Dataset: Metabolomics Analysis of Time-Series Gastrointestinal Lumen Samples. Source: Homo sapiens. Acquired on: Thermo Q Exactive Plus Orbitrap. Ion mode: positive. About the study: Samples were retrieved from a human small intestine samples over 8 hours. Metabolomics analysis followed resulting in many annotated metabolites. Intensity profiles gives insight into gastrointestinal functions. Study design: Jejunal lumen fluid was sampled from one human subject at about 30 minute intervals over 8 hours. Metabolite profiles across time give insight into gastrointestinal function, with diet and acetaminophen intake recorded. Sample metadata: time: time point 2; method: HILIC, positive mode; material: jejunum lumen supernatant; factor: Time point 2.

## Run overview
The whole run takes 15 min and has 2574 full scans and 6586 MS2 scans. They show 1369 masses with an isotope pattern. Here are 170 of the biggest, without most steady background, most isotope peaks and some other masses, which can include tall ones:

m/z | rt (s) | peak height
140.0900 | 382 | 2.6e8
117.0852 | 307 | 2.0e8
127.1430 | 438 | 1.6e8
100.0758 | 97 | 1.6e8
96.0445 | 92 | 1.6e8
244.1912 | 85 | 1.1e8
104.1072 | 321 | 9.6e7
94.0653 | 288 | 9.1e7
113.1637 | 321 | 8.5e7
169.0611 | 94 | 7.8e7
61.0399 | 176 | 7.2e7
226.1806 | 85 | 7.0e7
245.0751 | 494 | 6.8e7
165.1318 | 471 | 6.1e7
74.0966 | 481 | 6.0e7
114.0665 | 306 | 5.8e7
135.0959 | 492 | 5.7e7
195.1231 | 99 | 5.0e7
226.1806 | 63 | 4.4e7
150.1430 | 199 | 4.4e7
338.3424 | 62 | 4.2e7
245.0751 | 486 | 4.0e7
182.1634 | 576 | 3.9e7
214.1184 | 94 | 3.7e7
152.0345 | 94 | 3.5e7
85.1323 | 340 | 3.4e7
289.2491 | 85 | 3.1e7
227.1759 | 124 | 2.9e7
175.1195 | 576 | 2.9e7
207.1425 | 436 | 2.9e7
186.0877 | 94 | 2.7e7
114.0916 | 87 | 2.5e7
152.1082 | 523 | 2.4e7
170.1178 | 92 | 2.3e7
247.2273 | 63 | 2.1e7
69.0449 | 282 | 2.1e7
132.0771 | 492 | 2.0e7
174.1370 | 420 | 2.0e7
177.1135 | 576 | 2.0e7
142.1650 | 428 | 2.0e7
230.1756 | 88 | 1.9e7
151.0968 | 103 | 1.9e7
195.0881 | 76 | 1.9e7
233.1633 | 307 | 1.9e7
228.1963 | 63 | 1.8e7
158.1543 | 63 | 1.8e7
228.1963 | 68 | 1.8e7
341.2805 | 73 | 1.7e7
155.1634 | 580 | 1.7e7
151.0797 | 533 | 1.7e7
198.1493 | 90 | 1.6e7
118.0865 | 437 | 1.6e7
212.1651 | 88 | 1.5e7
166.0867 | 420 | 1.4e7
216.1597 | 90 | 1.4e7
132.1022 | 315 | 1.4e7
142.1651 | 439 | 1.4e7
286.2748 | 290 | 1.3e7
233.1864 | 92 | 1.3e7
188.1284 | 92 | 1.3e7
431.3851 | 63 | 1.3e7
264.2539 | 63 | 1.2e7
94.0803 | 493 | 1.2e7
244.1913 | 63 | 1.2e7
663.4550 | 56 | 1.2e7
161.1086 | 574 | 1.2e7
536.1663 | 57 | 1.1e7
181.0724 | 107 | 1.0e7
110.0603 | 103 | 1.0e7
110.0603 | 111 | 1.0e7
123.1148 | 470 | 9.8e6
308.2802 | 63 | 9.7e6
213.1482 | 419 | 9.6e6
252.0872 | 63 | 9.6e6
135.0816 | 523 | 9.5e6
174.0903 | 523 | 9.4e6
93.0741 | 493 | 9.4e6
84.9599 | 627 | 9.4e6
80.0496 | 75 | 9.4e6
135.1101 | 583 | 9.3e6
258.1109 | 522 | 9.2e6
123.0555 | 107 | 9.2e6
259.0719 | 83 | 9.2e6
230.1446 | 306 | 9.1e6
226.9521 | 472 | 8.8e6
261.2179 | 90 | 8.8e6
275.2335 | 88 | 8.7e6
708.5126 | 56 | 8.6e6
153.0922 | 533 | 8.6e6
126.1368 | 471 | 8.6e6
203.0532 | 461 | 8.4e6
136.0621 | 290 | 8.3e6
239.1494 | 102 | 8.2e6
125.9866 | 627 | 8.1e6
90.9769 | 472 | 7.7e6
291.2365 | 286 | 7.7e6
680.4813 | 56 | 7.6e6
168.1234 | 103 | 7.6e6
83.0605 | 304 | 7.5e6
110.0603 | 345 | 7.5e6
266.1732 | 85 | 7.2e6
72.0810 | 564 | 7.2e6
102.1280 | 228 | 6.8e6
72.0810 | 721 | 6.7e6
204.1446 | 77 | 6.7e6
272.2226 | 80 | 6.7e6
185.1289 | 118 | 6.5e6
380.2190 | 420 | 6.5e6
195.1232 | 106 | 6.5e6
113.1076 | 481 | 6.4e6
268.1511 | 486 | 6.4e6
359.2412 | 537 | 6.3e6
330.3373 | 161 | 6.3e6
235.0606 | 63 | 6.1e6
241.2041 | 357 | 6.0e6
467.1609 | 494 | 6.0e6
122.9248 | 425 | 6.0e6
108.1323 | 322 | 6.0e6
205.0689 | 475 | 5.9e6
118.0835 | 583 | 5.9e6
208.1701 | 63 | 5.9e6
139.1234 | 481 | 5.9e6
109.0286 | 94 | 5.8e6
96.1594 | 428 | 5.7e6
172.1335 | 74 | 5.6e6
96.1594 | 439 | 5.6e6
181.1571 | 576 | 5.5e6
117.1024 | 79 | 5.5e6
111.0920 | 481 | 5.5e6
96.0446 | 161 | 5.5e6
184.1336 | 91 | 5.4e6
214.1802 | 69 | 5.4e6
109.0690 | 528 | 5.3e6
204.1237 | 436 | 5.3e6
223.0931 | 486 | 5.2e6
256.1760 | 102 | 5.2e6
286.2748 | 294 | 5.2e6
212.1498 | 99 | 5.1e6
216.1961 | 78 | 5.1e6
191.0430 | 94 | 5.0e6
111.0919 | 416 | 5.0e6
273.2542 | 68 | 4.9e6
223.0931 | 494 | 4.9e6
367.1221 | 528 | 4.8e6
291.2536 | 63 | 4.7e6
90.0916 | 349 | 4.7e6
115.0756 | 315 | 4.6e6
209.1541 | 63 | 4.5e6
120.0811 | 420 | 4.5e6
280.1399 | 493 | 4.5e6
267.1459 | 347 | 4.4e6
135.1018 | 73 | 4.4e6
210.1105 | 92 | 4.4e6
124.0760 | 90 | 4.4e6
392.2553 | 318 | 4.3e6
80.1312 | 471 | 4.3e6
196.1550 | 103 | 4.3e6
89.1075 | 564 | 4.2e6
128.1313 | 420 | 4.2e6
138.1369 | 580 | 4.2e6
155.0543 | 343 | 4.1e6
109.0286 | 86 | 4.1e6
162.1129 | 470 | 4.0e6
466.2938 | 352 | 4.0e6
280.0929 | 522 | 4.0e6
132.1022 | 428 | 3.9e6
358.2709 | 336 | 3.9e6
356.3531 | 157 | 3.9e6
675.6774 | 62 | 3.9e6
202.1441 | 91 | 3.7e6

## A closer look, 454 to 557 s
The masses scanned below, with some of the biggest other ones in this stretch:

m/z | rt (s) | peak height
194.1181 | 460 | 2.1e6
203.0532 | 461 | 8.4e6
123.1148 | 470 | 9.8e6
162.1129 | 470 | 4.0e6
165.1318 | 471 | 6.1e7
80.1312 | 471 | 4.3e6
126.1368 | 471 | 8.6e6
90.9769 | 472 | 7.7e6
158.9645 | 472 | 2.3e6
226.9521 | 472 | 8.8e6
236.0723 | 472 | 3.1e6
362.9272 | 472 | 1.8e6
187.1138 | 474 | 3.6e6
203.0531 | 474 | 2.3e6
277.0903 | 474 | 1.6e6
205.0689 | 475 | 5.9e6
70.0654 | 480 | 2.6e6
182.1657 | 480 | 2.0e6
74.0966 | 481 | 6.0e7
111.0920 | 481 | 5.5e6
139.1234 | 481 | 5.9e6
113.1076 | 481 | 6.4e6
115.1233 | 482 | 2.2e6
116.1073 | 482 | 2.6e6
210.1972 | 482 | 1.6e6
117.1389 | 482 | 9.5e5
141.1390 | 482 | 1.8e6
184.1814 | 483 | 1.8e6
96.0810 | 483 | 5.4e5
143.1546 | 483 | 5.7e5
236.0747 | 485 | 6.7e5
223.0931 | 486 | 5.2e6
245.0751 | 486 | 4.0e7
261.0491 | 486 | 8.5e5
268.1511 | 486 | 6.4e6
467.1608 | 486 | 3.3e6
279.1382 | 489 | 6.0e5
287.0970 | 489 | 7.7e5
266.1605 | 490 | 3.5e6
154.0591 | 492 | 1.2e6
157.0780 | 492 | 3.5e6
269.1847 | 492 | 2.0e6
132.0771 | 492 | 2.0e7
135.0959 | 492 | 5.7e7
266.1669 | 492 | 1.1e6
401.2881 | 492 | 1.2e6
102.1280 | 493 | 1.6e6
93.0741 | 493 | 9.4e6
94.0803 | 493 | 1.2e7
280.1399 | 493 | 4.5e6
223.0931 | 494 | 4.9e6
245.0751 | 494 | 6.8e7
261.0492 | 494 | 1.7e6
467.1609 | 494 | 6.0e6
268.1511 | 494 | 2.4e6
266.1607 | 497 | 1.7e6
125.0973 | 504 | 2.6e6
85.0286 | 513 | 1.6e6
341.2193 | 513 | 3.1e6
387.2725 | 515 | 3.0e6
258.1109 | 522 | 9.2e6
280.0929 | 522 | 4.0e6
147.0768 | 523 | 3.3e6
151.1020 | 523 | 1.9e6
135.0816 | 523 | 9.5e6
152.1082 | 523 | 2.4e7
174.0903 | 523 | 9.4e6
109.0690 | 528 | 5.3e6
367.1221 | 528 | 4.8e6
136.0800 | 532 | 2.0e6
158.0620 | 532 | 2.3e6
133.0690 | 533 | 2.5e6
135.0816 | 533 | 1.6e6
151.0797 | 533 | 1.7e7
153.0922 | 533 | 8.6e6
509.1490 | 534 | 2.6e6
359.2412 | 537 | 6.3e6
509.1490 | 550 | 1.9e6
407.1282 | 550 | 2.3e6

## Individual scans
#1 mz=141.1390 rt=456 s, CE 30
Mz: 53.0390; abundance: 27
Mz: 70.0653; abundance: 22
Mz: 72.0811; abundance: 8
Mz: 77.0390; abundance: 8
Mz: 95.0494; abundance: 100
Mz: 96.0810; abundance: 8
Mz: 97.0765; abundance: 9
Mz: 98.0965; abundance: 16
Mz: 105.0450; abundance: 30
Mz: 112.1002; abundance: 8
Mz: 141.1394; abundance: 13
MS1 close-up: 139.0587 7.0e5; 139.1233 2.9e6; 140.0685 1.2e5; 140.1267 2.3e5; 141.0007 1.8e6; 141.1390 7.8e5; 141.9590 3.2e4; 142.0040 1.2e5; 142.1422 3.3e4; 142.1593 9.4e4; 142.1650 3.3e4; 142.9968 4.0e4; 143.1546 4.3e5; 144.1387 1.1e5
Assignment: Ion C8H17N2+, likely [M+H]+ of C8H16N2; structure open. Some main peaks are unassigned, so the spectrum may be mixed. The spectrum may be mixed.

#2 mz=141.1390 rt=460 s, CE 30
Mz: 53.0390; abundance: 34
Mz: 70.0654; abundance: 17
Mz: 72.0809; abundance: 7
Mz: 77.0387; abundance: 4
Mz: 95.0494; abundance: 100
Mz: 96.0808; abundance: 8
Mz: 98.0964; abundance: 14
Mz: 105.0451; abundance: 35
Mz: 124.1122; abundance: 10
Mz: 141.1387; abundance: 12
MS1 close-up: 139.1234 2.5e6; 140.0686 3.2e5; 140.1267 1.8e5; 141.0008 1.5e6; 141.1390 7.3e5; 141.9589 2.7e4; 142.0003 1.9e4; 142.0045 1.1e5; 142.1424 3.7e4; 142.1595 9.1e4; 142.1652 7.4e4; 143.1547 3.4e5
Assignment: Ion C8H17N2+, likely [M+H]+ of C8H16N2; structure open. Some main peaks are unassigned, so the spectrum may be mixed. The spectrum may be mixed.

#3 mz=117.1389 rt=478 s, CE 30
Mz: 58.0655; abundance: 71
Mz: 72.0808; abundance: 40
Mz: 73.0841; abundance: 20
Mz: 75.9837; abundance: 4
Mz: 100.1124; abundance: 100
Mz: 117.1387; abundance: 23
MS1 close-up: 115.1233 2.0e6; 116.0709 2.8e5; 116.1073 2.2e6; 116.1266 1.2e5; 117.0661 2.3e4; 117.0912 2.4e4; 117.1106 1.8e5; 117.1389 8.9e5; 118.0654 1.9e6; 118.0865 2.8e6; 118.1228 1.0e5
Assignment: Ion C6H17N2+, likely [M+H]+ of C6H16N2; structure open. Confidence 0.98. Class: Organonitrogen compounds.
Fragment ions: 117.1387 C6H17N2+ (precursor); 100.1124 C6H14N+ (loss of NH3); 72.0808 C4H10N+ (loss of C2H7N); 58.0655 C3H8N+ (loss of C3H9N)

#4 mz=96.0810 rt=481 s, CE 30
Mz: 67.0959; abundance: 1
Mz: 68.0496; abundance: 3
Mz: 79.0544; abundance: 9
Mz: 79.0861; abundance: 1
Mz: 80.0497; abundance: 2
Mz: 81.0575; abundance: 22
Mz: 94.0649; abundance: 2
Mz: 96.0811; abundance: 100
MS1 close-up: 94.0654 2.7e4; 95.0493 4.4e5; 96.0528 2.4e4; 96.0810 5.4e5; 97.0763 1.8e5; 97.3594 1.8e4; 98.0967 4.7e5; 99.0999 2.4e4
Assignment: Composition C6H10N+; not identified further. Confidence 1.00.
Fragment ions: 96.0811 C6H10N+ (precursor); 80.0497 C5H6N+ (loss of CH4); 79.0544 C6H7+ (loss of NH3); 68.0496 C4H6N+ (loss of C2H4)

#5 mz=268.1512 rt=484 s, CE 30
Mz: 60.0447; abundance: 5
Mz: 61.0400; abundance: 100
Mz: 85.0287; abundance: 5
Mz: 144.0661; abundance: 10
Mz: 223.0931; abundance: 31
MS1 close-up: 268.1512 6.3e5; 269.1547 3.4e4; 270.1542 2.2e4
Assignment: Formula only (level 4): C9H21N3O6, [M+H]+.
Fragment ions: 223.0931 C7H15N2O6+ (loss of C2H7N); 144.0661 C6H10NO3+; 85.0287 C4H5O2+; 60.0447 C2H6NO+

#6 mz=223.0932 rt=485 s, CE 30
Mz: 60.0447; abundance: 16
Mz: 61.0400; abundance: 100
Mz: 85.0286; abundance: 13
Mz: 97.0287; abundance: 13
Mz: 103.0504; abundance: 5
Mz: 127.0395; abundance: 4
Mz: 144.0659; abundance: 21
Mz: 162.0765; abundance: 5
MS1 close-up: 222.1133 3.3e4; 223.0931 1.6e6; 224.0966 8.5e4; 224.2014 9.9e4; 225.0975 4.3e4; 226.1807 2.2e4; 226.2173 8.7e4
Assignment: Appears at about the same time as scan 5, whose fragments include this mass, so it may be a piece formed before the scan. Without that clue: Ion C7H15N2O6+, likely [M+H]+ of C7H14N2O6; structure open. Confidence 1.00.
Fragment ions: 162.0765 C6H12NO4+ (loss of CH3NO2); 144.0659 C6H10NO3+ (loss of CH5NO3); 127.0395 C6H7O3+; 103.0504 C3H7N2O2+ (loss of C4H8O4); 97.0287 C5H5O2+; 85.0286 C4H5O2+ (loss of C3H10N2O4); 60.0447 C2H6NO+ (loss of C5H9NO5)
Structure candidates for C7H14N2O6 [M+H]+, most likely first: NC(=O)NC1OC(CO)C(O)C(O)C1O 0.50; NC(=O)NC1OC(C(O)CO)C(O)C1O (in silico) 0.04; something else 0.46

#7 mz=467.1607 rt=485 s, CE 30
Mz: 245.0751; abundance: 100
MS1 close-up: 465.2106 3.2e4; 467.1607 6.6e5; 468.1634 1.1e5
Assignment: Ion C14H28N4NaO12+, likely [2M+Na]+ of C7H14N2O6; structure open. This ion alone may not settle the call. Confidence 0.93.
Fragment ions: 245.0751 C7H14N2NaO6+

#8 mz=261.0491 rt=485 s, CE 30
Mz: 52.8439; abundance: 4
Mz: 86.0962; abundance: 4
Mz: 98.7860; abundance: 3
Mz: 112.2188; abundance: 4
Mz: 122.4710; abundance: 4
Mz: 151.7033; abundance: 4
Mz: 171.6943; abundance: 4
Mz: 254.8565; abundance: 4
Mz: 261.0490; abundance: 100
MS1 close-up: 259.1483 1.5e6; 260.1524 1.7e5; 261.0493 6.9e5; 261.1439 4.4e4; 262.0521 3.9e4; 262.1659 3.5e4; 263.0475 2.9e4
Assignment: Appears at about the same time as scan 7, and together they fit one molecule, C7H14N2O6, as [2M+Na]+ there and [M+K]+ here. The ion is then C7H14KN2O6+.

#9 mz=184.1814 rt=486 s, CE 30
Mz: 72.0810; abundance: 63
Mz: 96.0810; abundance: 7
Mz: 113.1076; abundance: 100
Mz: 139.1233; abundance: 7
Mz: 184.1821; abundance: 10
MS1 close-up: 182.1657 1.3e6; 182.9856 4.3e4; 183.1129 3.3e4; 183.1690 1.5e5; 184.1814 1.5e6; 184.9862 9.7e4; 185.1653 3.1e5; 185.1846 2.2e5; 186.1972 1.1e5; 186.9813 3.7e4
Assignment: Composition C10H22N3+; not identified further. Confidence 1.00.
Fragment ions: 184.1821 C10H22N3+ (precursor); 139.1233 C8H15N2+ (loss of C2H7N); 113.1076 C6H13N2+ (loss of C4H9N); 96.0810 C6H10N+ (loss of C4H12N2); 72.0810 C4H10N+ (loss of C6H12N2)

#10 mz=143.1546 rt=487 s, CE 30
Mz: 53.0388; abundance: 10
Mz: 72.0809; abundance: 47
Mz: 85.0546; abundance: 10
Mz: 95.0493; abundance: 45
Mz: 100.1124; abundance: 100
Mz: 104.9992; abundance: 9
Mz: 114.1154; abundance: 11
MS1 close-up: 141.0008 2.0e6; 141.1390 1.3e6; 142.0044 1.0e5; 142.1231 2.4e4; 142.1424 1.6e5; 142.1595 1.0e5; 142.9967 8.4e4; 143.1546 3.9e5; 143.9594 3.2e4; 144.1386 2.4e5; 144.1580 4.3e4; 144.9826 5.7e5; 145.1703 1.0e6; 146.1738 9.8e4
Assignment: Composition C8H19N2+; not identified further. Confidence 0.99.
Fragment ions: 100.1124 C6H14N+ (loss of C2H5N); 72.0809 C4H10N+ (loss of C4H9N); 53.0388 C4H5+

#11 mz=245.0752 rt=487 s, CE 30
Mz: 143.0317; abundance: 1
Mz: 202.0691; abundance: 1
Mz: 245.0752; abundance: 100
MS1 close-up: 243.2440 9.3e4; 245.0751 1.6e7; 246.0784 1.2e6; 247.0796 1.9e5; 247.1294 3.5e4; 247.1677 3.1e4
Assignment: Appears at about the same time as scan 7, and the two masses fit one molecule, C7H14N2O6, as [2M+Na]+ there and [M+Na]+ here. That would make the ion C7H14N2NaO6+.
Fragment ions: 245.0752 C7H14N2NaO6+ (precursor); 202.0691 C6H13NNaO5+ (loss of HNCO); 143.0317 C4H8NaO4+ (loss of C3H6N2O2)
Structure candidates for C7H14N2O6 [M+Na]+, most likely first: Antibiotic SF 1933, NC(=O)NC(C=O)C(O)C(O)C(O)CO 0.13; [(2S,3R,4R,5R)-2,3,4,5,6-pentahydroxyhexylidene]urea, NC(=O)N=CC(O)C(O)C(O)C(O)CO 0.04; something else 0.83

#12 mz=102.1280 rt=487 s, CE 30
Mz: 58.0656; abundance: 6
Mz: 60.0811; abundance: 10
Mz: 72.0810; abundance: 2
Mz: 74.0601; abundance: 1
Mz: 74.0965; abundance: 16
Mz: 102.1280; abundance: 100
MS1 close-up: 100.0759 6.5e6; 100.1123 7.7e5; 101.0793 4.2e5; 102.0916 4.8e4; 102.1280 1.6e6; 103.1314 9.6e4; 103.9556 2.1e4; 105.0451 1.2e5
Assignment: Composition C6H16N+; not identified further. Confidence 1.00. Class: Organonitrogen compounds.
Fragment ions: 102.1280 C6H16N+ (precursor); 74.0965 C4H12N+ (loss of C2H4); 72.0810 C4H10N+ (loss of C2H6); 60.0811 C3H10N+ (loss of C3H6); 58.0656 C3H8N+ (loss of C3H8)

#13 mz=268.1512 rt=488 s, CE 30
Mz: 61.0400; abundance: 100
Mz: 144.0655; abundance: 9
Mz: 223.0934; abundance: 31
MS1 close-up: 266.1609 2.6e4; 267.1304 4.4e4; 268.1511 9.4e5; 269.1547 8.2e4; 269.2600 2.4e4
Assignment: Level 4: C9H21N3O6 | [M+H]+.
Fragment ions: 223.0934 C7H15N2O6+ (loss of C2H7N); 144.0655 C6H10NO3+

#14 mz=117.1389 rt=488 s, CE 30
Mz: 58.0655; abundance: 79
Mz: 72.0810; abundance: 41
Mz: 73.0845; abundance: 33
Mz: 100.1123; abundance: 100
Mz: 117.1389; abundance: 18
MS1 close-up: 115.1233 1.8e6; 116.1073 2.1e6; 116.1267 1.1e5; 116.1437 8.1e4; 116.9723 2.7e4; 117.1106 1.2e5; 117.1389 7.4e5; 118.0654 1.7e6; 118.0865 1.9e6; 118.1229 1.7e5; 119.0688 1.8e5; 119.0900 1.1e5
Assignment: Ion C6H17N2+, likely [M+H]+ of C6H16N2; structure open. Confidence 0.98. Class: Organonitrogen compounds.
Fragment ions: 117.1389 C6H17N2+ (precursor); 100.1123 C6H14N+ (loss of NH3); 72.0810 C4H10N+ (loss of C2H7N); 58.0655 C3H8N+ (loss of C3H9N)

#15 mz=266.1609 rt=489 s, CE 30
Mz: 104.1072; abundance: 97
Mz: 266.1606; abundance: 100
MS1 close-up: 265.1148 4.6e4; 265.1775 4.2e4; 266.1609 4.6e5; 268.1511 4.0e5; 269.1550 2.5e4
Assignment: Ion C11H24NO6+, likely [M]+ of C11H24NO6; structure open. A better scan would help confirm this. Confidence 0.86.
Fragment ions: 266.1606 C11H24NO6+ (precursor); 104.1072 C5H14NO+ (loss of C6H10O5)
Structure candidates for C11H24NO6 [M]+, most likely first: C[N+](C)(C)CCOC1OC(CO)C(O)C(O)C1O 0.40; C[N+](C)(C)CCOCC1OC(O)C(O)C(O)C1O 0.19; something else 0.41

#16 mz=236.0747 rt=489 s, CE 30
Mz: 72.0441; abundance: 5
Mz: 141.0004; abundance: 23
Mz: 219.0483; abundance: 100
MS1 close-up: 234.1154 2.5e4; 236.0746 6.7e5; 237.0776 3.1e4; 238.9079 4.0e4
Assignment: Composition C12H14NO2S+; not identified further. Confidence 0.92.
Fragment ions: 219.0483 C12H11O2S+ (loss of NH3); 141.0004 C6H5O2S+ (loss of C6H9N); 72.0441 C3H6NO+ (loss of C9H8OS)

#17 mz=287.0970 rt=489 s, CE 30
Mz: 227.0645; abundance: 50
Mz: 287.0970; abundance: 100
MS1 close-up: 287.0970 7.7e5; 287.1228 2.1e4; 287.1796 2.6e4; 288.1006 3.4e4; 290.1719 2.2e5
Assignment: Ion C8H16N4NaO6+, likely [M+Na]+ of C8H16N4O6; structure open. Confidence 0.98.
Fragment ions: 287.0970 C8H16N4NaO6+ (precursor); 227.0645 C7H12N2NaO5+ (loss of CH4N2O)
Structure candidates for C8H16N4O6 [M+Na]+, most likely first: NC(=O)NC1OC(CO)C(O)C(O)C1NC(N)=O (in silico) 0.11; CN(N=O)C(=O)NC1OC(CO)C(O)C(O)C1N (in silico) 0.05; something else 0.84

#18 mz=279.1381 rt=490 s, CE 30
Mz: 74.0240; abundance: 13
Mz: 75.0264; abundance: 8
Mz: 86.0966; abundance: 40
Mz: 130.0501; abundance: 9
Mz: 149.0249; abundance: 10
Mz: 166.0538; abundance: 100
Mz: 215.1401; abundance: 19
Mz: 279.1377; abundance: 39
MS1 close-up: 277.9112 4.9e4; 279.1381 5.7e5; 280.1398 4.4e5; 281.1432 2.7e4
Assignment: Low-mass fragments fit 130.0501 C5H8NO3+, 86.0966 C5H12N+, 74.0240 C2H4NO2+. Commonly read as 86.0966 (leucine or isoleucine immonium), though other structures fit.

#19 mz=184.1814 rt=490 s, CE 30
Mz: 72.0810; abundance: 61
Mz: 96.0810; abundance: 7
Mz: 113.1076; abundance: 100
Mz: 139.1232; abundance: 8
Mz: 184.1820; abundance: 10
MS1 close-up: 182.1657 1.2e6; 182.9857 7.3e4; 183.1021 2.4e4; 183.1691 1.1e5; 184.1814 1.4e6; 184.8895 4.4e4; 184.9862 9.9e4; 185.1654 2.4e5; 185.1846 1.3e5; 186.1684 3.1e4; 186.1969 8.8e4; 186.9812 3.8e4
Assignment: Composition C10H22N3+; not identified further. Confidence 1.00.
Fragment ions: 184.1820 C10H22N3+ (precursor); 139.1232 C8H15N2+ (loss of C2H7N); 113.1076 C6H13N2+ (loss of C4H9N); 96.0810 C6H10N+ (loss of C4H12N2); 72.0810 C4H10N+ (loss of C6H12N2)

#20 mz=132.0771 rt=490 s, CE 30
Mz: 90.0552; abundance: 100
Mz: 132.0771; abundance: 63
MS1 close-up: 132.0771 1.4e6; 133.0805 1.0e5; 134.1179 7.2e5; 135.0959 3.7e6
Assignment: [M+H]+ of C4H9N3O2, probably Creatine, CN(CC(=O)O)C(=N)N. Confidence 0.85. Class: Carboxylic acids and derivatives.
Fragment ions: 132.0771 C4H10N3O2+ (precursor); 90.0552 C3H8NO2+ (loss of CH2N2)
Structure candidates for C4H9N3O2 [M+H]+, most likely first: Creatine, CN(CC(=O)O)C(=N)N 0.85; something else 0.15

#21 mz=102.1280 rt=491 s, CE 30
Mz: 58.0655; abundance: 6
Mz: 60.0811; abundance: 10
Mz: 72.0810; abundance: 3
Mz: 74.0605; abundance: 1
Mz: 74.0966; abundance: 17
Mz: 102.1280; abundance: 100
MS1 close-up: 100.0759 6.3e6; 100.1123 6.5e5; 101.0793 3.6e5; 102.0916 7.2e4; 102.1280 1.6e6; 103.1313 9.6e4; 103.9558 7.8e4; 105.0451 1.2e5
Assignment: Composition C6H16N+; not identified further. Confidence 1.00. Class: Organonitrogen compounds.
Fragment ions: 102.1280 C6H16N+ (precursor); 74.0966 C4H12N+ (loss of C2H4); 72.0810 C4H10N+ (loss of C2H6); 60.0811 C3H10N+ (loss of C3H6); 58.0655 C3H8N+ (loss of C3H8)

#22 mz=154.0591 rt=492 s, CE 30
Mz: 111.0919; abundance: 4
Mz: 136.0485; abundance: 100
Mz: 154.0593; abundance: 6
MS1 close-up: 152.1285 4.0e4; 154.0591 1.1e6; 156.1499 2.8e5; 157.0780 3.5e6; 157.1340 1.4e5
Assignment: Appears at about the same time as scan 20, and together they fit one molecule, C4H9N3O2, as [M+H]+ there and [M+Na]+ here. So this ion is probably C4H9N3NaO2+.
Fragment ions: 154.0593 C4H9N3NaO2+ (precursor); 136.0485 C4H7N3NaO+ (loss of H2O)
Structure candidates for C4H9N3O2 [M+Na]+, most likely first: Creatine, CN(CC(=O)O)C(=N)N 0.16; something else 0.84

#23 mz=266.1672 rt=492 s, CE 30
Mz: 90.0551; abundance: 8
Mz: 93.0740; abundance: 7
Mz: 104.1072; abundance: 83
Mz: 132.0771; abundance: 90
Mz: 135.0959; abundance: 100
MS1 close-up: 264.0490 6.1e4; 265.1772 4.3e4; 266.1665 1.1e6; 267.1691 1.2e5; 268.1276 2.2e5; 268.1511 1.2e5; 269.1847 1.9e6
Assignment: No annotation.

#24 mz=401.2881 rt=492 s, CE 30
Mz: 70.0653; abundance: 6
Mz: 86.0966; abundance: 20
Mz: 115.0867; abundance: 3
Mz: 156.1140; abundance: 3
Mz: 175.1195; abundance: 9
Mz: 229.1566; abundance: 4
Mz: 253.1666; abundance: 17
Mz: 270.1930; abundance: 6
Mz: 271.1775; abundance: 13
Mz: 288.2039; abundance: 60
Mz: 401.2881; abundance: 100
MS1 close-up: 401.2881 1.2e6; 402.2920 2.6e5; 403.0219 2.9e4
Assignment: Tentatively Ile-Arg-Leu, CCC(C)C(N)C(=O)NC(CCCN=C(N)N)C(=O)NC(CC(C)C)C(=O)O or a related isomer (C18H36N6O4, [M+H]+). Confidence 0.52.
Fragment ions: 401.2881 C18H37N6O4+ (precursor); 288.2039 C12H26N5O3+ (loss of C6H11NO); 271.1775 C12H23N4O3+ (loss of C6H14N2O); 270.1930 C12H24N5O2+ (loss of C6H13NO2); 253.1666 C12H21N4O2+ (loss of C6H16N2O2); 175.1195 C6H15N4O2+; 156.1140 C7H14N3O+; 115.0867 C5H11N2O+; 86.0966 C5H12N+; 70.0653 C4H8N+

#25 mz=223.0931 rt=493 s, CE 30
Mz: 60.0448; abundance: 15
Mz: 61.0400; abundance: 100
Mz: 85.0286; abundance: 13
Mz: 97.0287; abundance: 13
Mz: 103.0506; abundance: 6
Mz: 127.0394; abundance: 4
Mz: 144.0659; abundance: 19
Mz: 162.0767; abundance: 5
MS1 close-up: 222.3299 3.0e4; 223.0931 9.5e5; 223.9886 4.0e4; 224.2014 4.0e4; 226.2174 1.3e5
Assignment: Composition C7H15N2O6+; not identified further. Confidence 1.00. Class: Organooxygen compounds.
Fragment ions: 162.0767 C6H12NO4+ (loss of CH3NO2); 144.0659 C6H10NO3+ (loss of CH5NO3); 127.0394 C6H7O3+; 103.0506 C3H7N2O2+ (loss of C4H8O4); 97.0287 C5H5O2+; 85.0286 C4H5O2+ (loss of C3H10N2O4); 60.0448 C2H6NO+ (loss of C5H9NO5)

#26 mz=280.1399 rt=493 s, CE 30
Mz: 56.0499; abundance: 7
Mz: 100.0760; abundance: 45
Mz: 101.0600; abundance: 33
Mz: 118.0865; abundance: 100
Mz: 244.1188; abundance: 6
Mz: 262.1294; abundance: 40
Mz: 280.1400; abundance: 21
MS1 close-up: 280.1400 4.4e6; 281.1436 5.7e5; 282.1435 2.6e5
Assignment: Ion C11H22NO7+, likely [M+H]+ of C11H21NO7; structure open. Confidence 0.99.
Fragment ions: 280.1400 C11H22NO7+ (precursor); 262.1294 C11H20NO6+ (loss of H2O); 244.1188 C11H18NO5+ (loss of 2 H2O); 118.0865 C5H12NO2+ (loss of C6H10O5); 101.0600 C5H9O2+ (loss of C6H13NO5); 100.0760 C5H10NO+ (loss of C6H12O6); 56.0499 C3H6N+
Structure candidates for C11H21NO7 [M+H]+, most likely first: NCCCCC(=O)OCC1OC(O)C(O)C(O)C1O (in silico) 0.07; NCCCCC(=O)OC1OC(CO)C(O)C(O)C1O (in silico) 0.03; NCCCCC(=O)OC1C(O)OC(CO)C(O)C1O (in silico) 0.03; something else 0.87

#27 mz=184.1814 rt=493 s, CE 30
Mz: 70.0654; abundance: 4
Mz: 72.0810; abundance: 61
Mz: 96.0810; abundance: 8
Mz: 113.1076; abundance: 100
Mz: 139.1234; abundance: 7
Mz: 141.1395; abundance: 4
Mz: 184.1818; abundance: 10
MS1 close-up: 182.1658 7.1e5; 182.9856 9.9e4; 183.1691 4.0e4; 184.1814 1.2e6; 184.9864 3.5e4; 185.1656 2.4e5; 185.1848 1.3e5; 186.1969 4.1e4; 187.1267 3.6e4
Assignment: Composition C10H22N3+; not identified further. Confidence 1.00.
Fragment ions: 184.1818 C10H22N3+ (precursor); 141.1395 C8H17N2+ (loss of C2H5N); 139.1234 C8H15N2+ (loss of C2H7N); 113.1076 C6H13N2+ (loss of C4H9N); 96.0810 C6H10N+ (loss of C4H12N2); 72.0810 C4H10N+ (loss of C6H12N2); 70.0654 C4H8N+ (loss of C6H14N2)

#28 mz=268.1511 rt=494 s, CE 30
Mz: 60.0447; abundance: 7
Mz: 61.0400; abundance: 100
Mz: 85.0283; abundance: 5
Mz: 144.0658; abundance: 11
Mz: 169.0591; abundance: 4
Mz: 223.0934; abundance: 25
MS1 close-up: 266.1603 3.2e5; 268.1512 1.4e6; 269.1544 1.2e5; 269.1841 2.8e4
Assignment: C9H22N3O6+ fits the precursor's mass; [M+H]+ of C9H21N3O6. Structure not assigned.
Fragment ions: 223.0934 C7H15N2O6+ (loss of C2H7N); 144.0658 C6H10NO3+; 85.0283 C4H5O2+; 60.0447 C2H6NO+

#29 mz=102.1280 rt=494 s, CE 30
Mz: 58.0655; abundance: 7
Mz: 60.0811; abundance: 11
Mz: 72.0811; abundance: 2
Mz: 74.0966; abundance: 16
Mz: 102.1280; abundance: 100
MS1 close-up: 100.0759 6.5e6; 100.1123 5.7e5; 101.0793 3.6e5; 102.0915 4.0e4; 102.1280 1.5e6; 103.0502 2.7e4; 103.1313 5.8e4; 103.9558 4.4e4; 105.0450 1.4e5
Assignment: Composition C6H16N+; not identified further. Confidence 1.00. Class: Organonitrogen compounds.
Fragment ions: 102.1280 C6H16N+ (precursor); 74.0966 C4H12N+ (loss of C2H4); 72.0811 C4H10N+ (loss of C2H6); 60.0811 C3H10N+ (loss of C3H6); 58.0655 C3H8N+ (loss of C3H8)

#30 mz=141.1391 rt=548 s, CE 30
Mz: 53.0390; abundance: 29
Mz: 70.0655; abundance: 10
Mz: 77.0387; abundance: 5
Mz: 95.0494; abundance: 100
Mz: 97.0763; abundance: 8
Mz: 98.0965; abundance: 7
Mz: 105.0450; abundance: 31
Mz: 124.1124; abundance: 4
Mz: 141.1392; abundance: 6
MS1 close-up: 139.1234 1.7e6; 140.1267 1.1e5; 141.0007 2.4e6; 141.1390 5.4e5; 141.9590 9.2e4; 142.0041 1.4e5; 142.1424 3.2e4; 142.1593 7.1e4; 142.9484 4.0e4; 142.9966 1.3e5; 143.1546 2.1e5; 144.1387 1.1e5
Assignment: Ion C8H17N2+, likely [M+H]+ of C8H16N2; structure open. Some main peaks are unassigned, so the spectrum may be mixed. The spectrum may be mixed.

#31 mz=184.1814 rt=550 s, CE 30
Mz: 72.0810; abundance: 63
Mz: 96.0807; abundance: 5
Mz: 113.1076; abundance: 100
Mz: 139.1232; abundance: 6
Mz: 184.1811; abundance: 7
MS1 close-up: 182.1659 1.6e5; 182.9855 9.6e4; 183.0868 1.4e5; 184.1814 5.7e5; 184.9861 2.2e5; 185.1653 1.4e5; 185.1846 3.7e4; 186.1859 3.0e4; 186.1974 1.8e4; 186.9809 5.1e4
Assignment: Composition C10H22N3+; not identified further. Confidence 1.00.
Fragment ions: 184.1811 C10H22N3+ (precursor); 139.1232 C8H15N2+ (loss of C2H7N); 113.1076 C6H13N2+ (loss of C4H9N); 96.0807 C6H10N+ (loss of C4H12N2); 72.0810 C4H10N+ (loss of C6H12N2)

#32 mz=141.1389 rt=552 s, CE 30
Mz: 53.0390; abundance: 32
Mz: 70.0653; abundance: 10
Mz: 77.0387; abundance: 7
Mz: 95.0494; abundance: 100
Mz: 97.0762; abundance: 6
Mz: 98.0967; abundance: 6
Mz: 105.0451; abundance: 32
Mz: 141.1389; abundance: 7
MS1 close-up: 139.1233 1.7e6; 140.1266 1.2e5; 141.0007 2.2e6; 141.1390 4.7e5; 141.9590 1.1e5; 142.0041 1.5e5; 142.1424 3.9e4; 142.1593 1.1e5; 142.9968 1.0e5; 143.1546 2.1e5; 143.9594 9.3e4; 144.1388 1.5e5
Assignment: Ion C8H17N2+, likely [M+H]+ of C8H16N2; structure open. Some main peaks are unassigned, so the spectrum may be mixed. The spectrum may be mixed.

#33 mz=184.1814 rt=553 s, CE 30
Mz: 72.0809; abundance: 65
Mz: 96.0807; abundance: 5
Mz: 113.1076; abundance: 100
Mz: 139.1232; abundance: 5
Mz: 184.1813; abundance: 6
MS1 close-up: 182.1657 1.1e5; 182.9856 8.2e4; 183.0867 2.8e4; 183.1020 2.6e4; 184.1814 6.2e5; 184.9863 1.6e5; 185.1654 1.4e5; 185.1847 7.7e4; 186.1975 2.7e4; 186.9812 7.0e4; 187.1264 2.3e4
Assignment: Composition C10H22N3+; not identified further. Confidence 1.00.
Fragment ions: 184.1813 C10H22N3+ (precursor); 139.1232 C8H15N2+ (loss of C2H7N); 113.1076 C6H13N2+ (loss of C4H9N); 96.0807 C6H10N+ (loss of C4H12N2); 72.0809 C4H10N+ (loss of C6H12N2)

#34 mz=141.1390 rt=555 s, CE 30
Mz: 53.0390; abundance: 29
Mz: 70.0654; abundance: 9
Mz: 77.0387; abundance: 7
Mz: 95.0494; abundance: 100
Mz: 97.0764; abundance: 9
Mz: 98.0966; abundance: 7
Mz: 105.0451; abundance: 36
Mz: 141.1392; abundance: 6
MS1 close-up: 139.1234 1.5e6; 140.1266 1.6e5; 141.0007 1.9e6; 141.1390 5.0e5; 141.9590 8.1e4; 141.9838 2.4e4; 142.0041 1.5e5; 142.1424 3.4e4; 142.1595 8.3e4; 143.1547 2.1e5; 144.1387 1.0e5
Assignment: Ion C8H17N2+, likely [M+H]+ of C8H16N2; structure open. Some main peaks are unassigned, so the spectrum may be mixed. The spectrum may be mixed.

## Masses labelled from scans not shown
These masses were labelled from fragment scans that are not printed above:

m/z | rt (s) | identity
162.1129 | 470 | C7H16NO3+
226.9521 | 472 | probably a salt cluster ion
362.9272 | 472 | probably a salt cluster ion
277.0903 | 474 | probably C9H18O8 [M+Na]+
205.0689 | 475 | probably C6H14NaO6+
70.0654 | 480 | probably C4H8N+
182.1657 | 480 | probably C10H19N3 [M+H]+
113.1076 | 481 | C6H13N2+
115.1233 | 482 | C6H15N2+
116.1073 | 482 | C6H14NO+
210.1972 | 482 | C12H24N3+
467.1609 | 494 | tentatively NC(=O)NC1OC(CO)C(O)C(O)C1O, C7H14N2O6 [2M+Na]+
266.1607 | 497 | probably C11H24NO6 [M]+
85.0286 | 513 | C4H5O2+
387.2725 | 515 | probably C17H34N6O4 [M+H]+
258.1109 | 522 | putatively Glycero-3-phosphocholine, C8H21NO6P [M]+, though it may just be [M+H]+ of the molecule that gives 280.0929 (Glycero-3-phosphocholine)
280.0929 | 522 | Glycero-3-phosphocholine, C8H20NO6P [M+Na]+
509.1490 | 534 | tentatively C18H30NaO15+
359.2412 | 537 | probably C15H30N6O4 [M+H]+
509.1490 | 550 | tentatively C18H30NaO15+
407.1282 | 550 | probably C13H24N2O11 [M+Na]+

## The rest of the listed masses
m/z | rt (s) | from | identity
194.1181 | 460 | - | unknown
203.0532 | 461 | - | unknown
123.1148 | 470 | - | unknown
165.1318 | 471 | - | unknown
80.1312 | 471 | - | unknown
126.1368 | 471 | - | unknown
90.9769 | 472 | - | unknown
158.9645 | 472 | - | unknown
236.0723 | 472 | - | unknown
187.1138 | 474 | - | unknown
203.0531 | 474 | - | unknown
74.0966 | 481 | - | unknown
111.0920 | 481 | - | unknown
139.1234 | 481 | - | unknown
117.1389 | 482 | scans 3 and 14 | probably C6H16N2 [M+H]+
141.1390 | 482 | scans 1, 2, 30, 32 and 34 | probably C8H16N2 [M+H]+ (the spectrum may be mixed)
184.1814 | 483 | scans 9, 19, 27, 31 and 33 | C10H22N3+
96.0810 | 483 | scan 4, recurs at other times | C6H10N+ (perhaps background, or a peak's tail)
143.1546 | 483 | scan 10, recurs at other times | C8H19N2+ (perhaps background, or a peak's tail)
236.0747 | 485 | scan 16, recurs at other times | C12H14NO2S+ (perhaps background, or a peak's tail)
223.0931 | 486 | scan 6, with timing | C7H15N2O6+, probably an in-source fragment of the molecule that gives 268.1511 (C9H21N3O6)
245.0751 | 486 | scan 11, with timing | probably [M+Na]+ of the molecule that gives 467.1608 (C7H14N2O6)
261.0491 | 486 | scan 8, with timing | probably [M+K]+ of the molecule that gives 467.1608 (C7H14N2O6)
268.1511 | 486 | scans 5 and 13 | probably C9H21N3O6 [M+H]+
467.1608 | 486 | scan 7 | probably C7H14N2O6 [2M+Na]+
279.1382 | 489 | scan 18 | unknown
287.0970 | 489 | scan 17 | probably C8H16N4O6 [M+Na]+
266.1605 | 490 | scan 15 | probably C11H24NO6 [M]+
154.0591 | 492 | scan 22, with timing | probably [M+Na]+ of the molecule that gives 132.0771 (likely Creatine)
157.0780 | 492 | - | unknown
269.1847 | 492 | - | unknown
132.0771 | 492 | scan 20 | likely Creatine, C4H9N3O2 [M+H]+
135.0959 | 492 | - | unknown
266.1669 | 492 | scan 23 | unknown
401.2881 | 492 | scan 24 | tentatively Ile-Arg-Leu or an isomer, C18H36N6O4 [M+H]+
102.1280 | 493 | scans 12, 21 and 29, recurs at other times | C6H16N+ (perhaps background, or a peak's tail)
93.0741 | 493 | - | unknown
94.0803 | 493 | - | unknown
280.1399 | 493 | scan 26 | probably C11H21NO7 [M+H]+
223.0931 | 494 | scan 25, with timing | probably [M+H]+ of the molecule that gives 467.1609 (tentatively NC(=O)NC1OC(CO)C(O)C(O)C1O)
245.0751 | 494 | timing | probably [M+Na]+ of the molecule that gives 467.1609 (tentatively NC(=O)NC1OC(CO)C(O)C(O)C1O)
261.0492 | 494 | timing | probably [M+K]+ of the molecule that gives 467.1609 (tentatively NC(=O)NC1OC(CO)C(O)C(O)C1O)
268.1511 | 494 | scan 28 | probably C9H21N3O6 [M+H]+
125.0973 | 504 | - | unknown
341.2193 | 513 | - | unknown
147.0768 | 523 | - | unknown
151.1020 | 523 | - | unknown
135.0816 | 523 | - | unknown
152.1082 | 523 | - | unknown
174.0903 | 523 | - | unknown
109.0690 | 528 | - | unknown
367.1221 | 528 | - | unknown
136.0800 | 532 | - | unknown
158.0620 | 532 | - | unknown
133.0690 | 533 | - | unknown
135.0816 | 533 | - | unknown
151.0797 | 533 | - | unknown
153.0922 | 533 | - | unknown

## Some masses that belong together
- At 486 s, 2 masses probably come from one molecule, C9H21N3O6: 268.1511 [M+H]+ and 223.0931 fragment.
- At 486 s, 3 masses probably come from one molecule, C7H14N2O6: 467.1608 [2M+Na]+, 245.0751 [M+Na]+ and 261.0491 [M+K]+.
- At 492 s, 2 masses probably come from one molecule, likely Creatine (C4H9N3O2): 132.0771 [M+H]+ and 154.0591 [M+Na]+.
- At 494 s, 4 masses probably come from one molecule, tentatively NC(=O)NC1OC(CO)C(O)C(O)C1O (C7H14N2O6): 467.1609 [2M+Na]+, 223.0931 [M+H]+, 245.0751 [M+Na]+ and 261.0492 [M+K]+.